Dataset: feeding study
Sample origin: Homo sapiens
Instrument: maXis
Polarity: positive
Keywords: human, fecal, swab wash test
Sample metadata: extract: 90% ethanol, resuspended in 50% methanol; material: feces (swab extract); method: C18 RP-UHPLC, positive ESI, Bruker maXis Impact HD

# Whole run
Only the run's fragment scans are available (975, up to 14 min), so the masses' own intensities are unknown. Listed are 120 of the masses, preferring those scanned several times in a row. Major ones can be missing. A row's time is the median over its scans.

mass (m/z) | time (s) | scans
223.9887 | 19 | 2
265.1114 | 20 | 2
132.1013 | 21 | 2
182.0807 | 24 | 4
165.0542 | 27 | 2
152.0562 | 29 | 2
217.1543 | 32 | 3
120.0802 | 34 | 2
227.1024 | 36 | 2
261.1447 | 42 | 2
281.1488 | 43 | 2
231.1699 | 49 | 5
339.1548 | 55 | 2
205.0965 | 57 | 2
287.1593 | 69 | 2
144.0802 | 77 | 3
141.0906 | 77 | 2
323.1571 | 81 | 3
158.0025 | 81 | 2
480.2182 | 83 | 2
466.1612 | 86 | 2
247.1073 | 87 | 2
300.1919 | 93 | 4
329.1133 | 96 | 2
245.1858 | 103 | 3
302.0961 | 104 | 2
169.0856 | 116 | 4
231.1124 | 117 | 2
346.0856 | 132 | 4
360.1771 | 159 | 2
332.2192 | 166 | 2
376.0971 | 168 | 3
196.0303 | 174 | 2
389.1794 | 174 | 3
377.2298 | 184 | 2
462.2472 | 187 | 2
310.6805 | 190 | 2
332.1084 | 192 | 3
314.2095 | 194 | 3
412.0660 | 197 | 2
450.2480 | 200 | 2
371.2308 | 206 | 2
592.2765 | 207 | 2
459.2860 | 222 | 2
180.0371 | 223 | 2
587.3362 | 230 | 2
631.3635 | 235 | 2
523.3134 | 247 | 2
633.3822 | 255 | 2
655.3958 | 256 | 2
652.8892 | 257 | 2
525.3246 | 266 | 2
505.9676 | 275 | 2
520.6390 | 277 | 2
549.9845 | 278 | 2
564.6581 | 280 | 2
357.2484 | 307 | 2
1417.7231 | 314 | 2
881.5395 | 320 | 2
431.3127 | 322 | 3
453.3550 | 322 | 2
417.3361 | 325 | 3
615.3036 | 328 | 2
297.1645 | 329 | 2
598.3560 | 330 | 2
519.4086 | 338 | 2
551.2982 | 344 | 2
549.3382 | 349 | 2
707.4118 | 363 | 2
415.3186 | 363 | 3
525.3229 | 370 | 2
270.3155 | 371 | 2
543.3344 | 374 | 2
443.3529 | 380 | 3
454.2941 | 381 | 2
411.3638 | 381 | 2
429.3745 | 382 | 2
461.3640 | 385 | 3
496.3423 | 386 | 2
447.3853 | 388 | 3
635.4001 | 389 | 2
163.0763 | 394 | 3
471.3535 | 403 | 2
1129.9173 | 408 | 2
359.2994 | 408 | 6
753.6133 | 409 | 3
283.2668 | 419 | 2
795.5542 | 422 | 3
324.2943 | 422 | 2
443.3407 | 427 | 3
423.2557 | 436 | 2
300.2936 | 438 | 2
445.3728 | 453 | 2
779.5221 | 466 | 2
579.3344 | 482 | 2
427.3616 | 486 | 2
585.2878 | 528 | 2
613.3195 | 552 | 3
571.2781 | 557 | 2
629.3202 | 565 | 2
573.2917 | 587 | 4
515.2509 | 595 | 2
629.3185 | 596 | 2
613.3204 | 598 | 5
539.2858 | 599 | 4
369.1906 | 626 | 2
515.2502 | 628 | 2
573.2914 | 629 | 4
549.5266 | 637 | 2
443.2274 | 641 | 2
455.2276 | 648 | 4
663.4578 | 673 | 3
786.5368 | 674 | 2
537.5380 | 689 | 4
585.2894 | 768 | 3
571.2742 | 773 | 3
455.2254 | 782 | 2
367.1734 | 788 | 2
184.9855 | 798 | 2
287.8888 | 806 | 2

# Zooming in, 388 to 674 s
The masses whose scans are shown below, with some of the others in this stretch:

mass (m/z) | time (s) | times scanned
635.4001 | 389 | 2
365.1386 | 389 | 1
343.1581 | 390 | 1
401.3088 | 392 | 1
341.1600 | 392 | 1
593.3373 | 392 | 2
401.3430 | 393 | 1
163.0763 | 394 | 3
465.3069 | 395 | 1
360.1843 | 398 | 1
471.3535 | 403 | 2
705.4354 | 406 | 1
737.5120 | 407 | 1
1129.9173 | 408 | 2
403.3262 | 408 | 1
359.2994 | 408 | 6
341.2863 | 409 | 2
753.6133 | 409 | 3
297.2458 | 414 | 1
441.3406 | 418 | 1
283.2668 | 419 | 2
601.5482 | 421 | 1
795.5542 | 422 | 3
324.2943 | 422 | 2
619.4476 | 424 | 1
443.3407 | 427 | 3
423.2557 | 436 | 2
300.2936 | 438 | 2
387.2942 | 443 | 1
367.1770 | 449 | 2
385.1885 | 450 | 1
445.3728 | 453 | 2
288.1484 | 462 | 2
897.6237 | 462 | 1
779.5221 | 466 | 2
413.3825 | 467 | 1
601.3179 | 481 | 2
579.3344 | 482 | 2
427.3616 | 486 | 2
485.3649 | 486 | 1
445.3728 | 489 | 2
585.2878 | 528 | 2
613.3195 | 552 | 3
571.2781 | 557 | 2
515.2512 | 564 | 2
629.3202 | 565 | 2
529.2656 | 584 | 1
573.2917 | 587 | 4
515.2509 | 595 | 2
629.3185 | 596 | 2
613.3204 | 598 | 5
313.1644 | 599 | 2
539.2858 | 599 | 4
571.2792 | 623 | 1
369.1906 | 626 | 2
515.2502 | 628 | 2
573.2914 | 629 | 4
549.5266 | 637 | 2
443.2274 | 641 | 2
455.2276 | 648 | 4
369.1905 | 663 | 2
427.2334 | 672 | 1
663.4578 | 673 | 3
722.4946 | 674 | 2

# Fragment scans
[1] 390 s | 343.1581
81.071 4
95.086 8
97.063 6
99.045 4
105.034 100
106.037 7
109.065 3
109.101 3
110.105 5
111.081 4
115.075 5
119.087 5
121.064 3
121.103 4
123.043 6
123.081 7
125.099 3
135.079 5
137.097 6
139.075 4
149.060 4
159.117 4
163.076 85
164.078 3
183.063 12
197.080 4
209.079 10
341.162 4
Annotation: Fragments with one fitting formula: 95.086 C7H11+. Candidate ion formulas, none certain: C13H27O10+ 0.47. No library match.

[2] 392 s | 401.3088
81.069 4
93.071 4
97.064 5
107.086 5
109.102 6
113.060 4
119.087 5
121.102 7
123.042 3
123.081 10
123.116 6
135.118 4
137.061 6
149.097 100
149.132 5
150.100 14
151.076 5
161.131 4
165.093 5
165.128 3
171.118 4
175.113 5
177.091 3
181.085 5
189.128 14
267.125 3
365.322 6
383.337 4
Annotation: Fragments with one fitting formula: 121.102 C9H13+, 109.102 C8H13+. Candidate ion formulas, none certain: C23H45O3S+ 0.25. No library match.

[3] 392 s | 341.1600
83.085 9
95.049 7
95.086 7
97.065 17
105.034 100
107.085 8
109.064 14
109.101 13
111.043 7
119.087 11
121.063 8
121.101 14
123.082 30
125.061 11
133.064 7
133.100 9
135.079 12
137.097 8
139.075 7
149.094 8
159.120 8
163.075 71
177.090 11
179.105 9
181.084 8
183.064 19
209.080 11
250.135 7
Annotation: Candidate ion formulas, none certain: C17H25O7+ 0.60; C18H21N4O3+ 0.31. If right, neutral C17H24O7, [M+H]+. Assuming C17H25O7+: fragment formulas: 209.080 C11H13O4+, 183.064 C9H11O4+, 181.084 C10H13O3+, 179.105 C11H15O2+, 177.090 C11H13O2+, 163.075 C10H11O2+, 149.094 C10H13O+, 139.075 C8H11O2+, 137.097 C9H13O+, 135.079 C9H11O+, 133.100 C10H13+, 133.064 C9H9O+, 123.082 C8H11O+, 121.101 C9H13+, 121.063 C8H9O+, 119.087 C9H11+, 111.043 C6H7O2+, 109.101 C8H13+, 109.064 C7H9O+, 107.085 C8H11+, 105.034 C7H5O+, 97.065 C6H9O+, 95.086 C7H11+, 95.049 C6H7O+, 83.085 C6H11+. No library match.

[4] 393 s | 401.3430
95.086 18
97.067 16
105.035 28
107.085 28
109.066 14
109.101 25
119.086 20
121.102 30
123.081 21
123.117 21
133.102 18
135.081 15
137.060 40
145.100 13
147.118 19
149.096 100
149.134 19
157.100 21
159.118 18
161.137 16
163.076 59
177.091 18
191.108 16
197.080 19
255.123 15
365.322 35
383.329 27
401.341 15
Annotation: Tentative composition C27H45O2+. Likely class: Steroids and steroid derivatives.
Fragment ions:
- 95.086: C7H11+
- 105.035: C7H5O+
- 107.085: C8H11+
- 109.101: C8H13+
- 119.086: C9H11+
- 121.102: C9H13+
- 123.081: C8H11O+
- 123.117: C9H15+
- 133.102: C10H13+
- 135.081: C9H11O+
- 137.060: C8H9O2+
- 145.100: C11H13+
- 147.118: C11H15+
- 149.096: C10H13O+
- 149.134: C11H17+
- 157.100: C12H13+
- 163.076: C10H11O2+
- 177.091: C11H13O2+
- 191.108: C12H15O2+
- 365.322: C27H41+
- 383.329: C27H43O+
- 401.341: C27H45O2+ precursor
Candidates for C27H44O2 [M+H]+, with the chance of each:
- 0.27 alfacalcidol, C=C1C(=CC=C2CCCC3(C)C2CCC3C(C)CCCC(C)C)CC(O)CC1O
- 0.06 cholesta-5,7-dien-3beta,25-diol, CC(CCCC(C)(C)O)C1CCC2C3=CC=C4CC(O)CCC4(C)C3CCC21C
- 0.04 7-Oxocholesterol, CC(C)CCCC(C)C1CCC2C3C(=O)C=C4CC(O)CCC4(C)C3CCC12C
- 0.03 CC(CCC(O)C1CC1)C1CCC2C3CC=C4CC(O)CCC4(C)C3CCC12C
- 0.60 other

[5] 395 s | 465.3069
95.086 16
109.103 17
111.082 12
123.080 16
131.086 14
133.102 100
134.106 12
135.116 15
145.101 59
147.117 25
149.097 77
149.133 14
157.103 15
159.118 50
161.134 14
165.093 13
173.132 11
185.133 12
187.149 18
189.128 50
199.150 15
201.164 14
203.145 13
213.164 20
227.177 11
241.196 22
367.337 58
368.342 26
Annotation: Tentative composition C27H45O4S+. This scan alone may not settle the call.
Fragment ions:
- 95.086: C7H11+
- 109.103: C8H13+
- 111.082: C7H11O+
- 123.080: C8H11O+
- 131.086: C10H11+
- 135.116: C10H15+
- 145.101: C11H13+
- 147.117: C11H15+
- 149.097: C10H13O+
- 149.133: C11H17+
- 157.103: C9H17S+
- 159.118: C12H15+
- 161.134: C9H21S+
- 165.093: C7H17O2S+
- 173.132: C13H17+
- 199.150: C12H23S+
- 201.164: C15H21+
- 203.145: C11H23OS+
- 227.177: C17H23+
- 367.337: C27H43+

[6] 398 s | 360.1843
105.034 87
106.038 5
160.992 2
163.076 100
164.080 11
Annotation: [M+NH4]+ of C20H22O5; probably Di(propylene glycol) dibenzoate, CC(COCC(C)OC(=O)c1ccccc1)OC(=O)c1ccccc1 or a near isomer. Likely class: Benzene and substituted derivatives.
Fragment ions:
- 105.034: C7H5O+
- 163.076: C10H11O2+
Candidates for C20H22O5 [M+NH4]+, with the chance of each:
- 0.31 Di(propylene glycol) dibenzoate, CC(COCC(C)OC(=O)c1ccccc1)OC(=O)c1ccccc1
- 0.14 2-(2-benzoyloxypropoxy)propyl benzoate, CC(COC(=O)c1ccccc1)OCC(C)OC(=O)c1ccccc1
- 0.06 2-(1-benzoyloxypropan-2-yloxy)propyl benzoate, CC(COC(=O)c1ccccc1)OC(C)COC(=O)c1ccccc1
- 0.04 3-(3-benzoyloxypropoxy)propyl benzoate, O=C(OCCCOCCCOC(=O)c1ccccc1)c1ccccc1
- 0.45 other

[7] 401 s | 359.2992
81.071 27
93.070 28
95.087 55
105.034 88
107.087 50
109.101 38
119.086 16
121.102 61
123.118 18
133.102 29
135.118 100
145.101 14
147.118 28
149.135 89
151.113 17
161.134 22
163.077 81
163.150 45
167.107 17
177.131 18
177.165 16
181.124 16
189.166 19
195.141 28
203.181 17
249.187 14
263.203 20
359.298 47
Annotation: Fragments with one fitting formula: 123.118 C9H15+, 121.102 C9H13+, 109.101 C8H13+, 107.087 C8H11+, 95.087 C7H11+, 93.070 C7H9+, 81.071 C6H9+. Formula: undetermined. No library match.

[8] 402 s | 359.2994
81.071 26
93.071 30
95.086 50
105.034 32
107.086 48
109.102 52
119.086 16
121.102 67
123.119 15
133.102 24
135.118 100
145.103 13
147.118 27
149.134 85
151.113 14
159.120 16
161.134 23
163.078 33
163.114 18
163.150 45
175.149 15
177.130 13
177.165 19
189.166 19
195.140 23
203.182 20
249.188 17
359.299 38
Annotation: Fragments with one fitting formula: 151.113 C10H15O+, 121.102 C9H13+, 109.102 C8H13+, 107.086 C8H11+, 95.086 C7H11+, 93.071 C7H9+, 81.071 C6H9+. Formula: undetermined. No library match.

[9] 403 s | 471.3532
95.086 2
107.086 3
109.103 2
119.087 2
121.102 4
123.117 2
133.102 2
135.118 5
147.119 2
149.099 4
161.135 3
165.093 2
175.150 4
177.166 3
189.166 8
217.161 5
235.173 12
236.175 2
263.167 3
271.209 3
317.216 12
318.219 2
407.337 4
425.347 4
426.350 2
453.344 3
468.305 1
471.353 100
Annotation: Neutral losses: H2O to 453.344, CH2O2 to 425.347, CH2O2 + H2O to 407.337. Fragments with one fitting formula: 135.118 C10H15+, 123.117 C9H15+, 121.102 C9H13+, 107.086 C8H11+, 95.086 C7H11+. Formula: undetermined. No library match.

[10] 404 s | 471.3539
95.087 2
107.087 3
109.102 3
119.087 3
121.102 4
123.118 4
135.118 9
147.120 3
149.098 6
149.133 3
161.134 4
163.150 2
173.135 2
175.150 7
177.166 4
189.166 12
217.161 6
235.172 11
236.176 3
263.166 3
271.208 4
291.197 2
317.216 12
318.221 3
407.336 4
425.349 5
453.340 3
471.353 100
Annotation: Neutral losses: H2O to 453.340, CH2O2 to 425.349, CH2O2 + H2O to 407.336. Fragments with one fitting formula: 149.133 C11H17+, 123.118 C9H15+, 121.102 C9H13+, 109.102 C8H13+, 107.087 C8H11+. Formula: undetermined. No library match.

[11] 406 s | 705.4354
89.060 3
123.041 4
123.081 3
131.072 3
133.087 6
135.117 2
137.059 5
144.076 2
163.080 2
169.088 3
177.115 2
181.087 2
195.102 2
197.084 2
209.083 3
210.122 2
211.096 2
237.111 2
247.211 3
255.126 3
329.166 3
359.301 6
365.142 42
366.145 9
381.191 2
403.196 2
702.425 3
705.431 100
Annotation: Fragments with one fitting formula: 135.117 C10H15+, 89.060 C4H9O2+. Formula: undetermined. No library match.

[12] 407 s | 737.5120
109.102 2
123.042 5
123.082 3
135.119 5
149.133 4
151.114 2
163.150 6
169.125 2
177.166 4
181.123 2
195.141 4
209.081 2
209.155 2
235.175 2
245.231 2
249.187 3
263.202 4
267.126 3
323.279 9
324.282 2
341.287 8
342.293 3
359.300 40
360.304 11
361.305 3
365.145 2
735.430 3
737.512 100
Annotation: Fragments with one fitting formula: 149.133 C11H17+, 109.102 C8H13+. Formula: undetermined. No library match.

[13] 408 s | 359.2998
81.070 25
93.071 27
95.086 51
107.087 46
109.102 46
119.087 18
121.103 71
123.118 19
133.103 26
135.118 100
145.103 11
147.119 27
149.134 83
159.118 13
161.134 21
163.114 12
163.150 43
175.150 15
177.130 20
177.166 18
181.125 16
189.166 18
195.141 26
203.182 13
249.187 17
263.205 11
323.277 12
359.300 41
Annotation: Neutral losses: 2 H2O to 323.277. Fragments with one fitting formula: 123.118 C9H15+, 121.103 C9H13+, 109.102 C8H13+, 107.087 C8H11+, 95.086 C7H11+, 93.071 C7H9+, 81.070 C6H9+. Formula: undetermined. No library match.

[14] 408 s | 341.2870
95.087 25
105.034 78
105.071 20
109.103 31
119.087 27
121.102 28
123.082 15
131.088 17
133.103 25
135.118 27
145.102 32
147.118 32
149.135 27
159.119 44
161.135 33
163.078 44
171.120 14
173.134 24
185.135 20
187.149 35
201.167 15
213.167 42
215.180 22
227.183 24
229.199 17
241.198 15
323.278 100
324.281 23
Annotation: Tentative composition C24H37O+.

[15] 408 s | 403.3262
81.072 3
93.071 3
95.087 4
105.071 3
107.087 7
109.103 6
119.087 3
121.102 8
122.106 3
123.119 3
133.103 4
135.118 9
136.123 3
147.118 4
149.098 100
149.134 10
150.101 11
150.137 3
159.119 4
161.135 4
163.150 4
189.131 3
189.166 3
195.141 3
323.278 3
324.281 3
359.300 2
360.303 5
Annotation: Fragments with one fitting formula: 135.118 C10H15+, 121.102 C9H13+, 107.087 C8H11+. Formula: undetermined. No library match.

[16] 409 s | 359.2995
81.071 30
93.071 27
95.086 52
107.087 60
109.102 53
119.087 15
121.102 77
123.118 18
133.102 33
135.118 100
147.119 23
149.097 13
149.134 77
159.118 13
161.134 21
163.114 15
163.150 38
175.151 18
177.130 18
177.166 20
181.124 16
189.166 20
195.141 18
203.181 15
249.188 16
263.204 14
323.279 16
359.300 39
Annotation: Neutral losses: 2 H2O to 323.279. Fragments with one fitting formula: 123.118 C9H15+, 121.102 C9H13+, 109.102 C8H13+, 107.087 C8H11+, 95.086 C7H11+, 93.071 C7H9+, 81.071 C6H9+. Formula: undetermined. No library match.

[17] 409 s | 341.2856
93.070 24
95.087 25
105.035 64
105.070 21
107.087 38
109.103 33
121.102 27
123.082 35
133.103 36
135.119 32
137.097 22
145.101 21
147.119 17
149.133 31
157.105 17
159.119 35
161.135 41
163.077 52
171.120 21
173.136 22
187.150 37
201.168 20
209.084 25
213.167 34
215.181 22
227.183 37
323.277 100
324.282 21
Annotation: The ion is C24H37O+. This scan alone may not settle the call.

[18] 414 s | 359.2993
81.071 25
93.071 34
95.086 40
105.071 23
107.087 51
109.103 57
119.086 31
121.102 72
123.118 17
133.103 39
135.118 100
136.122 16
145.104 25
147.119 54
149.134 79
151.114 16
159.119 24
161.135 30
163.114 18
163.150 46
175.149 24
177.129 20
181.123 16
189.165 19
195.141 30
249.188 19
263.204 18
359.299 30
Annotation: Fragments with one fitting formula: 135.118 C10H15+, 121.102 C9H13+, 107.087 C8H11+, 95.086 C7H11+, 93.071 C7H9+, 81.071 C6H9+. Formula: undetermined. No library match.

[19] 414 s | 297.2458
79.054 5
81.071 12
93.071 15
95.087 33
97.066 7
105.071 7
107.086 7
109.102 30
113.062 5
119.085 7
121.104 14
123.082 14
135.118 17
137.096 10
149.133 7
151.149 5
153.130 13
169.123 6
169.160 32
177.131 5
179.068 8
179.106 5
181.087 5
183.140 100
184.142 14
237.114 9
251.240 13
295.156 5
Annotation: Neutral losses: CH2O2 to 251.240. Fragments with one fitting formula: 149.133 C11H17+, 135.118 C10H15+, 109.102 C8H13+, 107.086 C8H11+, 95.087 C7H11+, 93.071 C7H9+, 81.071 C6H9+. Formula: undetermined. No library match.

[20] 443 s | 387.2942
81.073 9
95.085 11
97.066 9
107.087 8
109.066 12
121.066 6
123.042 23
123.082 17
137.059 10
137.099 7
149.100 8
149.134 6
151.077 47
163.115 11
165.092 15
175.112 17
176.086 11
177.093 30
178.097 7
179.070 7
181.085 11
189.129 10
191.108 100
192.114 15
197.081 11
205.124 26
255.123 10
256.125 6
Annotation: Fragments with one fitting formula: 107.087 C8H11+, 97.066 C6H9O+. Candidate ion formulas, none certain: C22H43O3S+ 0.08. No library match.

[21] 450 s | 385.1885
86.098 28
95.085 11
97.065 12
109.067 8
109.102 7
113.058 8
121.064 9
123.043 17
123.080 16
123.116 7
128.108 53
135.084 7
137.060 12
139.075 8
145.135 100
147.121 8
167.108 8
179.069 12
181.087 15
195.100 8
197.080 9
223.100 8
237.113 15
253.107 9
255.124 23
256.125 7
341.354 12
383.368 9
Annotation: Fragments with one fitting formula: 145.135 C7H17N2O+, 109.102 C8H13+, 86.098 C5H12N+. Possible markers: 86.098 (leucine or isoleucine immonium). Formula: undetermined. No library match.

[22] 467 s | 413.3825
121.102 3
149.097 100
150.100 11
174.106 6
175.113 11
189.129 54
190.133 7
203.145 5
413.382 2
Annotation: [M+H-H2O]+ of C29H50O2; probably alpha-Tocopherol, Cc1c(C)c2c(c(C)c1O)CCC(C)(CCCC(C)CCCC(C)CCCC(C)C)O2 or a near isomer. Likely class: Prenol lipids.
Fragment ions:
- 149.097: C10H13O+
- 175.113: C12H15O+
- 203.145: C14H19O+
Candidates, with the chance of each:
- 0.30 alpha-Tocopherol, Cc1c(C)c2c(c(C)c1O)CCC(C)(CCCC(C)CCCC(C)CCCC(C)C)O2 as [M+H-H2O]+
- 0.04 2,5,7,8-tetramethyl-2-(4,8,12-trimethyltridecyl)chromene, Cc1cc(C)c2c(c1C)OC(C)(CCCC(C)CCCC(C)CCCC(C)C)C=C2 as [M+H]+ (in silico)
- 0.03 2-hexadecyl-2,5,7,8-tetramethyl-3,4-dihydrochromen-6-ol, CCCCCCCCCCCCCCCCC1(C)CCc2c(C)c(O)c(C)c(C)c2O1 as [M+H-H2O]+
- 0.03 Cc1cc(C)c2c(c1C)OC(C)(CCCC(C)CCCC(C)CCCC(C)C)C(O)C2 as [M+H-H2O]+
- 0.03 Cc1c(C)c2c(c(C)c1O)CC(C)(CCCC(C)CCCC(C)CCCC(C)C)OC2 as [M+H-H2O]+
- 0.57 other

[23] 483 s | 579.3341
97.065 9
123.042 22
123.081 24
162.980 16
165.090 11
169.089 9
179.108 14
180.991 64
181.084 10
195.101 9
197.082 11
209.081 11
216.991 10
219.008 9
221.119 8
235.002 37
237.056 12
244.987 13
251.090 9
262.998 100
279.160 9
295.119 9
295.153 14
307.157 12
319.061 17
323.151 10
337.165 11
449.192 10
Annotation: Formula: undetermined. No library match.

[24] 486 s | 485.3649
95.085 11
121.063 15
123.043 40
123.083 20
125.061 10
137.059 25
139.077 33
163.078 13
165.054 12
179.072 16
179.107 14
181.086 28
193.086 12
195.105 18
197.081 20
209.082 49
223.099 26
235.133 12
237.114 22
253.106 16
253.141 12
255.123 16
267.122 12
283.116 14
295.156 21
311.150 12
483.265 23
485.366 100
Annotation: Formula: undetermined. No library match.

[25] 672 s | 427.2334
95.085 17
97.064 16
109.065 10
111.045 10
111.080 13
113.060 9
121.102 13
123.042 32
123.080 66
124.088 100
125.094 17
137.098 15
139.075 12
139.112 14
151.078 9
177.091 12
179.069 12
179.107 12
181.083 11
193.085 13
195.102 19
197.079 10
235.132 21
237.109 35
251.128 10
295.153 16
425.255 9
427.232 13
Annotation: Fragments with one fitting formula: 121.102 C9H13+. Candidate ion formulas, none certain: C22H35O8+ 0.42. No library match.

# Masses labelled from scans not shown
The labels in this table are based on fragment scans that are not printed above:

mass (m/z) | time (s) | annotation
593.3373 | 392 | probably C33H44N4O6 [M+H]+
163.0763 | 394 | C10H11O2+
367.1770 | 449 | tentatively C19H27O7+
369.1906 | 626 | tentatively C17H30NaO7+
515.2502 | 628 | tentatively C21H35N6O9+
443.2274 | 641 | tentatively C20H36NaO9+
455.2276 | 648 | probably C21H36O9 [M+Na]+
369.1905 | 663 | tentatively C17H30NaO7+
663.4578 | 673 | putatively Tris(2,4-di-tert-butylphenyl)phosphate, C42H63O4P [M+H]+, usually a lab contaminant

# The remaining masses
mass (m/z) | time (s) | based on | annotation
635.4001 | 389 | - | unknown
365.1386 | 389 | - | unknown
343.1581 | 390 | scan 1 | unknown
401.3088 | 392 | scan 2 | unknown
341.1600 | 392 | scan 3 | unknown
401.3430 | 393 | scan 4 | tentatively C27H45O2+
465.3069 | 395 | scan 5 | tentatively C27H45O4S+
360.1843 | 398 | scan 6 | likely Di(propylene glycol) dibenzoate or an isomer, C20H22O5 [M+NH4]+, usually a lab contaminant
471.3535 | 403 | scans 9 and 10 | unknown
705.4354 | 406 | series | probably a PEG-type polymer or detergent, one of a series with steps of C2H4O
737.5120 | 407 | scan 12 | unknown
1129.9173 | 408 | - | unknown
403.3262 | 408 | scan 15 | unknown
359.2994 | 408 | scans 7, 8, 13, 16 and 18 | unknown
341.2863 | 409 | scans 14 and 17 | tentatively C24H37O+
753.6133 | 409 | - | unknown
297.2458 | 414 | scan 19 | unknown
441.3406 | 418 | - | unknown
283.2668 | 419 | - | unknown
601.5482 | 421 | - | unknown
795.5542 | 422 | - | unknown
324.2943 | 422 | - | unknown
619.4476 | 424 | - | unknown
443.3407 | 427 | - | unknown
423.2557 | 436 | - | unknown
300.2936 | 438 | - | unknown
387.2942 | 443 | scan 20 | unknown
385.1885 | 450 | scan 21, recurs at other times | unknown (perhaps background, or a peak's tail)
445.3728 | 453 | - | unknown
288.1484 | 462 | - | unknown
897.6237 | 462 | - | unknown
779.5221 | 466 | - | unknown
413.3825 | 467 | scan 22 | likely alpha-Tocopherol or an isomer, C29H50O2 [M+H-H2O]+
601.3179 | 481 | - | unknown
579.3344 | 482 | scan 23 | unknown
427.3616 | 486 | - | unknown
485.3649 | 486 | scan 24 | unknown
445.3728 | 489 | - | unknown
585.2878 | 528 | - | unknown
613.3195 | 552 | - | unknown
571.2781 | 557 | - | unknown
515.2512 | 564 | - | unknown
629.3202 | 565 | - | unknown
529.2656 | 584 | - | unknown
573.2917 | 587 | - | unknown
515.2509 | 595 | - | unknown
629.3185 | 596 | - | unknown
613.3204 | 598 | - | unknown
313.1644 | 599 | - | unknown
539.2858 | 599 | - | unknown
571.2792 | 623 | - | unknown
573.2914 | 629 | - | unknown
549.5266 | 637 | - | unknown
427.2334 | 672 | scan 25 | unknown
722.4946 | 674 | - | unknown